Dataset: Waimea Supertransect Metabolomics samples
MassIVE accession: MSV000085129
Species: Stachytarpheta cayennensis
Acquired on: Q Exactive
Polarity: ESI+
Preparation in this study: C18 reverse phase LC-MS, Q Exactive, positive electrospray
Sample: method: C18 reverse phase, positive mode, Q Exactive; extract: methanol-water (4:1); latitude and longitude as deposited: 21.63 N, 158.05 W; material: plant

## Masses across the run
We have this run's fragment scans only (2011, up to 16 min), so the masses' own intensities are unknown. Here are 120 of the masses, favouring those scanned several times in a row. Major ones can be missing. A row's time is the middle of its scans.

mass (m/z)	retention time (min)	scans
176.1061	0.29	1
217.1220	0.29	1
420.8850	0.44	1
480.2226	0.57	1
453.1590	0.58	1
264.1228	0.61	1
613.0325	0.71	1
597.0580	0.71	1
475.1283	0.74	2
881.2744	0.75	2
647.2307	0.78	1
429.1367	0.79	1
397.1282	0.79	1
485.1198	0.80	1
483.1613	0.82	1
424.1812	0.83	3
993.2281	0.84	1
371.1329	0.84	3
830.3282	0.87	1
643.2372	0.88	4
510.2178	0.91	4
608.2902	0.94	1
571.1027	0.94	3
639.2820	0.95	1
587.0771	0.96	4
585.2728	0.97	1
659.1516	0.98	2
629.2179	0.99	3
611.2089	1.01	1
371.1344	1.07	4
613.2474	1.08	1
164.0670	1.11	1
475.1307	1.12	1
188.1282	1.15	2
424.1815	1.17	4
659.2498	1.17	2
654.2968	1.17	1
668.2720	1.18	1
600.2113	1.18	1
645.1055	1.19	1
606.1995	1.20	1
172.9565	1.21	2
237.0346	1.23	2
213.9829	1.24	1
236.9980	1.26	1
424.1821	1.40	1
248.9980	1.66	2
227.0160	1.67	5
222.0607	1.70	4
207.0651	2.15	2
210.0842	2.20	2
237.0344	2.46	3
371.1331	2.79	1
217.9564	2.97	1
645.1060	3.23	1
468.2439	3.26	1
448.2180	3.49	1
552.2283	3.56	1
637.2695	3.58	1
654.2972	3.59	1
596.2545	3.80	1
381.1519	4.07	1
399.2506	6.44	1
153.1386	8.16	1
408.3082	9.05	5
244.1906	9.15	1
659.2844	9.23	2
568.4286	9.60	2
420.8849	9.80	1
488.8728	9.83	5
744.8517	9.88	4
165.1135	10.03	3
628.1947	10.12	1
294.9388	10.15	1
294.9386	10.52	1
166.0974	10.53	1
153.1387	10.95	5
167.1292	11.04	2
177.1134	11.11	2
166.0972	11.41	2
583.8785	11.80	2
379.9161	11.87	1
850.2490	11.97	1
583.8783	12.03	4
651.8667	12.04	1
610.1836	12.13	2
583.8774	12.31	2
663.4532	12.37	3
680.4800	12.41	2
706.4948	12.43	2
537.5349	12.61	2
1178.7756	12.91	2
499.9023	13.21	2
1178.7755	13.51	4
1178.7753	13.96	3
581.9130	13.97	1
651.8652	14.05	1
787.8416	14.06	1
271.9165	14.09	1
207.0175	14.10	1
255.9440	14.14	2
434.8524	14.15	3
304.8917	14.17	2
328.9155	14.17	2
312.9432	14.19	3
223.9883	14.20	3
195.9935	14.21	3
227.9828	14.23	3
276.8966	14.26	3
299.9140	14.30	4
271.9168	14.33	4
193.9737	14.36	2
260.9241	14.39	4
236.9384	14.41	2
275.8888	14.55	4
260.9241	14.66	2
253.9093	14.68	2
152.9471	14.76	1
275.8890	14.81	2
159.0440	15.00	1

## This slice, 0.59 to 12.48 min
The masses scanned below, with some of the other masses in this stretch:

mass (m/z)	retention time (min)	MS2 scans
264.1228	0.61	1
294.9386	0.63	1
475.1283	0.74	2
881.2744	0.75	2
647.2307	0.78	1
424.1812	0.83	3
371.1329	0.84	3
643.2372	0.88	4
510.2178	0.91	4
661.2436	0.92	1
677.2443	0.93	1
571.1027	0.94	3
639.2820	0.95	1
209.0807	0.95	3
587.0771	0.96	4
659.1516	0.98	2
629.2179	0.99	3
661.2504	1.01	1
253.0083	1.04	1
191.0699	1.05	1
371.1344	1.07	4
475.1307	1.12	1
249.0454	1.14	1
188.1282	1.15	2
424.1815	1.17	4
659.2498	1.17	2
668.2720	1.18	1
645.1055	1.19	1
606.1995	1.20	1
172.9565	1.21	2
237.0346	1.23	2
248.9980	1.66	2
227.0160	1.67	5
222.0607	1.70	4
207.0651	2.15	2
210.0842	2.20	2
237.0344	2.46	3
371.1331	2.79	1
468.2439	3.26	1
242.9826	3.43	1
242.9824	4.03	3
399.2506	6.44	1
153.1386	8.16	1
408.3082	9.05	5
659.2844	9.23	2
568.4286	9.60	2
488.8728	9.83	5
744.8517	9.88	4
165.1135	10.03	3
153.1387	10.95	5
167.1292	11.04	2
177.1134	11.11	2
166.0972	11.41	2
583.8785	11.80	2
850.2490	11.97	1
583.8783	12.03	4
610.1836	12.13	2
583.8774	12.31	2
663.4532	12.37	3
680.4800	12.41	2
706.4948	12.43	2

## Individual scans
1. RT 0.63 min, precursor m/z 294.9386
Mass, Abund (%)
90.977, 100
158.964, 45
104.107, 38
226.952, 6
Reads as salt cluster ion.

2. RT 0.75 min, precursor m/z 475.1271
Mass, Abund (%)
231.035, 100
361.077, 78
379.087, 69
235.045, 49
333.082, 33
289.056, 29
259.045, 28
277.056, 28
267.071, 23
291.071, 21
Candidate ion formulas, none certain: C20H27O11S+, score 0.46; C20H29O9P2+, score 0.23.

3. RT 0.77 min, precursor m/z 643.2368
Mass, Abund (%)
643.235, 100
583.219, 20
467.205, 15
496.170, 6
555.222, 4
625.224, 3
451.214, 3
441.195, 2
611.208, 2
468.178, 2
Mass differences fit C2H4O2 to 583.219, C6H8O6 to 467.205. Candidate ion formulas, none certain: C32H36N4NaO9+, score 0.25.

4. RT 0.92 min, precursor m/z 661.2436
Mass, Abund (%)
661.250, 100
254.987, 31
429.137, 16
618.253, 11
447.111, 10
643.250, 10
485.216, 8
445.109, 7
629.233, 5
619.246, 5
No annotation.

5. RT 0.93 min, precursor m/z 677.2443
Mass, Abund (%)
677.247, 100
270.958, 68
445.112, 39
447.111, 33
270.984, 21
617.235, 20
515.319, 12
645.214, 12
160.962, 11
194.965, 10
No confident match or formula.

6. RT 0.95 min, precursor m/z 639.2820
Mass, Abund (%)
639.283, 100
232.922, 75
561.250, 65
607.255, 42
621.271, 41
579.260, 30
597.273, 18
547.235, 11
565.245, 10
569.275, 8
Mass differences fit C2H2O to 597.273. Assigned ions: 621.271 C36H37N4O6+, 607.255 C35H35N4O6+, 579.260 C34H35N4O5+, 561.250 C34H33N4O4+. Ion formula probably C36H39N4O7+. Likely class: Tetrapyrroles and derivatives.
Candidates for C36H38N4O7 [M+H]+, with the chance of each: C=Cc1c2[nH]c(c1CO)C=C1NC(=C3c4[nH]c(c(C)c4C(=O)C3C(=O)OC)C=c3[nH]c(c(C=O)c3CC)=C2)C(CCC(=O)OC)C1C 0.14; C=Cc1c2[nH]c(c1C)C=C1NC(=C3c4[nH]c(c(CO)c4C(=O)C3C(=O)OC)C=c3[nH]c(c(C=O)c3CC)=C2)C(CCC(=O)OC)C1C 0.09; not listed 0.77

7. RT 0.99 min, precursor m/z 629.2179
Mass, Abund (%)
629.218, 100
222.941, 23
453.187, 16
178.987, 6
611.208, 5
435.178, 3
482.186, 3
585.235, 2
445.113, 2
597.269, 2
Formula C33H39BrF2N2O3 ([M+H]+), rings plus double bonds: 14. No structure assigned.

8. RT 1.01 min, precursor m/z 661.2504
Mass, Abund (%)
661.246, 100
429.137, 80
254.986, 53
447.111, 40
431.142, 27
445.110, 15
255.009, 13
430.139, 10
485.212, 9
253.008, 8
Unknown.

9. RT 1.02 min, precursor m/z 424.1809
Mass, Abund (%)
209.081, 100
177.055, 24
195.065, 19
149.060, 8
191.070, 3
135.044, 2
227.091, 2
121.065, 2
Fragments: 209.081 C11H13O4+, 177.055 C10H9O3+. C17H30NO11+; most likely C17H26O11 as [M+NH4]+. No structure assigned.
Candidates for C17H26O11 [M+NH4]+, with the chance of each: Ipolamiide, COC(=O)C1=COC(OC2OC(CO)C(O)C(O)C2O)C2C(C)(O)CCC12O 0.29; 5,9-epi-penstemoside, COC(=O)C1=COC(OC2OC(CO)C(O)C(O)C2O)C2C(C)CC(O)C12O 0.06; Shanzhiside methyl ester, COC(=O)C1=COC(OC2OC(CO)C(O)C(O)C2O)C2C1C(O)CC2(C)O 0.06; not listed 0.59

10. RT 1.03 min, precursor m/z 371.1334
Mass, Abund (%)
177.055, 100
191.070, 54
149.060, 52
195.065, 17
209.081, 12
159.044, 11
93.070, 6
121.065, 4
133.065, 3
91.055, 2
Peaks explained: 209.081 C11H13O4+, 195.065 C10H11O4+, 191.070 C11H11O3+, 177.055 C10H9O3+, 159.044 C10H7O2+, 149.060 C9H9O2+. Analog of Dehydrologanin (COC(=O)C1=COC(OC2OC(CO)C(O)C(O)C2O)C2C(C)C(=O)CC12); mass difference -18.0106, -H2O. Ion formula C17H23O9+. Likely change: water lost: an anhydro form, or an in-source dehydration ion of the same compound. The scaffold is a hypothesis.

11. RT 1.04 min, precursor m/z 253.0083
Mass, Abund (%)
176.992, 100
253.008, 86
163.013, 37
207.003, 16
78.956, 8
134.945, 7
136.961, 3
Mass differences fit CH2O2 to 207.003. Assigned product ions: 176.992 C3H7NaO5P+, 163.013 C3H9NaO4P+. C5H11NaO8P+; most likely C5H11O8P as [M+Na]+. No structure assigned.

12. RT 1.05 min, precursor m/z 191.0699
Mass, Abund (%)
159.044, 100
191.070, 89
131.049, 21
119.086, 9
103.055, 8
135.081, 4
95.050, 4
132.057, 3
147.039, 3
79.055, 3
Assigned ions: 159.044 C10H7O2+, 135.081 C9H11O+, 131.049 C9H7O+, 119.086 C9H11+, 103.055 C8H7+. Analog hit: IsoFerulic acid | COc1ccc(C=CC(=O)O)cc1O | [M+H-H2O]+ | delta +14.0157 | +CH2. That gives C11H11O3+. Treat the relationship as a lead only.

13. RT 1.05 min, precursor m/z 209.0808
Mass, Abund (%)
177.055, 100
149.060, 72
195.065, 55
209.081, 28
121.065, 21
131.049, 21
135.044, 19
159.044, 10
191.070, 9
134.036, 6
Assigned product ions: 195.065 C10H11O4+, 177.055 C10H9O3+, 149.060 C9H9O2+, 121.065 C8H9O+. Ion formula C11H13O4+; adduct and structure open. May be an in-source fragment.

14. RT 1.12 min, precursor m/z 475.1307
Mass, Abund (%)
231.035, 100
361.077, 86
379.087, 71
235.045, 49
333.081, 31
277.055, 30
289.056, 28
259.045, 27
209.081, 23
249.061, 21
Candidate ion formulas, none certain: C17H23N4O12+, score 0.59. If right, neutral C17H22N4O12, [M+H]+. Under C17H23N4O12+: peaks explained: 379.087 C14H19O12+, 235.045 C8H11O8+.

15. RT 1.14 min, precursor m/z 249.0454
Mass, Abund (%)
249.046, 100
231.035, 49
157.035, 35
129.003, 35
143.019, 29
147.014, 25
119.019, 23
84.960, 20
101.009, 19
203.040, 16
Mass differences fit H2O to 231.035, CH2O2 to 203.040.

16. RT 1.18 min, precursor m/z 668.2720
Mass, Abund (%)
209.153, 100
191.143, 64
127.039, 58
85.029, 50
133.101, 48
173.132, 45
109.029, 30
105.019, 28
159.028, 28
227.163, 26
No annotation.

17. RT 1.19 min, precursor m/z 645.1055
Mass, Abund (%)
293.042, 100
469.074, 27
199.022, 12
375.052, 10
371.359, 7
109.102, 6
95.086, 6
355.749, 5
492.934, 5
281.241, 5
Mass differences fit C6H8O6 to 469.074. C27H26NaO17+; most likely C27H26O17 as [M+Na]+. No structure assigned.

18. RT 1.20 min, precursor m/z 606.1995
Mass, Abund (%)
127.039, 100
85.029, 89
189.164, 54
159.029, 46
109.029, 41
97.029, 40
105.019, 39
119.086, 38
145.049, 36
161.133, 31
Assigned ions: 127.039 C6H7O3+, 85.029 C4H5O2+. C25H36NO16+; most likely C25H32O16 as [M+NH4]+. No structure assigned.

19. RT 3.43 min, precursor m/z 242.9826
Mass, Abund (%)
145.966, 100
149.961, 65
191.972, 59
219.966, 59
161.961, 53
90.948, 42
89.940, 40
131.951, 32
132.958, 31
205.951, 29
Reads as inorganic or metal-containing ion.

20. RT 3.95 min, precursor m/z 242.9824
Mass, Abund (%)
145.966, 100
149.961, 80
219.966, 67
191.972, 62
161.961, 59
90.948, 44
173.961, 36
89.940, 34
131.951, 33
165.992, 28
Reads as inorganic or metal-containing ion.

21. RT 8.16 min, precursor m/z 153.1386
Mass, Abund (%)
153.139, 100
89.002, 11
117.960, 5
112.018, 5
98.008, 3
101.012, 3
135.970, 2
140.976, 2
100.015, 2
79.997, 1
Not annotated.

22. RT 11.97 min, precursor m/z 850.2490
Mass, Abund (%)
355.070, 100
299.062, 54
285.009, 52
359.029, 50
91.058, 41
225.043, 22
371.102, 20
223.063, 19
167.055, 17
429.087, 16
Reads as siloxane background ion.

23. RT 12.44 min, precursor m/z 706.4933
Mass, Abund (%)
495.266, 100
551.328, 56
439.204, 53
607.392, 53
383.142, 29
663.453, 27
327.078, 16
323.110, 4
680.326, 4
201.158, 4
Candidate ion formulas, none certain: C46H64N3O3+, score 0.27.

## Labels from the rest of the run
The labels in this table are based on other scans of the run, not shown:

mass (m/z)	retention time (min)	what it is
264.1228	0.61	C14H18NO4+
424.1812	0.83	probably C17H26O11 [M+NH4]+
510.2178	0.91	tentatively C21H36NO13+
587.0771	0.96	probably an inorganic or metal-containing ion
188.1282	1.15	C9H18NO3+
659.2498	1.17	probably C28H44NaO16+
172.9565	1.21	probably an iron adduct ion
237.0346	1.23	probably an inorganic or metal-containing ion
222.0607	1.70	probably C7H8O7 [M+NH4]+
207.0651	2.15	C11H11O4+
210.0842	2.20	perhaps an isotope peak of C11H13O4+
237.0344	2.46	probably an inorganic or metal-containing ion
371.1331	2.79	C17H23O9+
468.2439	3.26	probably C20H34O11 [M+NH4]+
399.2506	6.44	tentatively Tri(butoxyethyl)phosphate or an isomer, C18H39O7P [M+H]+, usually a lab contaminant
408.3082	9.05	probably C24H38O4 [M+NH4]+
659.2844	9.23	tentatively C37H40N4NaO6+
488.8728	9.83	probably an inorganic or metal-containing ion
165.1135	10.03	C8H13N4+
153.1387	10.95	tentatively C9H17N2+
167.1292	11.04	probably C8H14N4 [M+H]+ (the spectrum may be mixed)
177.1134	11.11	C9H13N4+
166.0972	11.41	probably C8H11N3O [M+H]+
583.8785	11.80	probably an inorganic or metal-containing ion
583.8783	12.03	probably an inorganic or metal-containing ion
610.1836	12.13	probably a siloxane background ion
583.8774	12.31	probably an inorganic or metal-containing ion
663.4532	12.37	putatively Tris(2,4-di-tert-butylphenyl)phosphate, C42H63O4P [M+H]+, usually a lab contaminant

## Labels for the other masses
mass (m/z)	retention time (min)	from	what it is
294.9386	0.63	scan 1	probably a salt cluster ion
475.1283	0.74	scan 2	unassigned
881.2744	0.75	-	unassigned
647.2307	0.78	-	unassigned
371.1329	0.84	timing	probably [M+H-2H2O]+ of the molecule that gives 424.1812 (C17H26O11)
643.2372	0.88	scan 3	unassigned
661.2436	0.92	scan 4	unassigned
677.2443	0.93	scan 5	unassigned
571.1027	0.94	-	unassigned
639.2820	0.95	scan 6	tentatively C36H39N4O7+
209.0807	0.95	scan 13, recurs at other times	C11H13O4+ (perhaps background, or a peak's tail)
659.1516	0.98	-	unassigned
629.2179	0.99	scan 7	probably C33H39BrF2N2O3 [M+H]+
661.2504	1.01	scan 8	unassigned
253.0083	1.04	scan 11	probably C5H11O8P [M+Na]+
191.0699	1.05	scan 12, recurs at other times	C11H11O3+ (perhaps background, or a peak's tail)
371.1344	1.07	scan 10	C17H23O9+
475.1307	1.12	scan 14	unassigned
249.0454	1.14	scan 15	unassigned
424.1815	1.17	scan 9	probably C17H26O11 [M+NH4]+
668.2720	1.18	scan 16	unassigned
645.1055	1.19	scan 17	probably C27H26O17 [M+Na]+
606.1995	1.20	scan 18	probably C25H32O16 [M+NH4]+
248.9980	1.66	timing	probably [M+2Na-H]+ of the molecule that gives 222.0607 (C7H8O7)
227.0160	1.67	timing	probably [M+Na]+ of the molecule that gives 222.0607 (C7H8O7)
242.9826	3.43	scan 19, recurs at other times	probably an inorganic or metal-containing ion (perhaps background, or a peak's tail)
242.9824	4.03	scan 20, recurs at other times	probably an inorganic or metal-containing ion (perhaps background, or a peak's tail)
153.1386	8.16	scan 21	unassigned
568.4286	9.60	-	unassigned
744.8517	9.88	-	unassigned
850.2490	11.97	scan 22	probably a siloxane background ion
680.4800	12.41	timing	probably [M+NH4]+ of the molecule that gives 663.4532 (putatively Tris(2,4-di-tert-butylphenyl)phosphate), usually a lab contaminant
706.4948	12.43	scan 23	unassigned

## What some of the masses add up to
- At 0.83 min, 2 masses probably come from one molecule, C17H26O11: 424.1812 [M+NH4]+ and 371.1329 [M+H-2H2O]+.
- At 1.70 min, 3 masses probably come from one molecule, C7H8O7: 222.0607 [M+NH4]+, 227.0160 [M+Na]+ and 248.9980 [M+2Na-H]+.
- At 12.37 min, 2 masses probably come from one molecule, putatively Tris(2,4-di-tert-butylphenyl)phosphate (C42H63O4P), usually a lab contaminant: 663.4532 [M+H]+ and 680.4800 [M+NH4]+.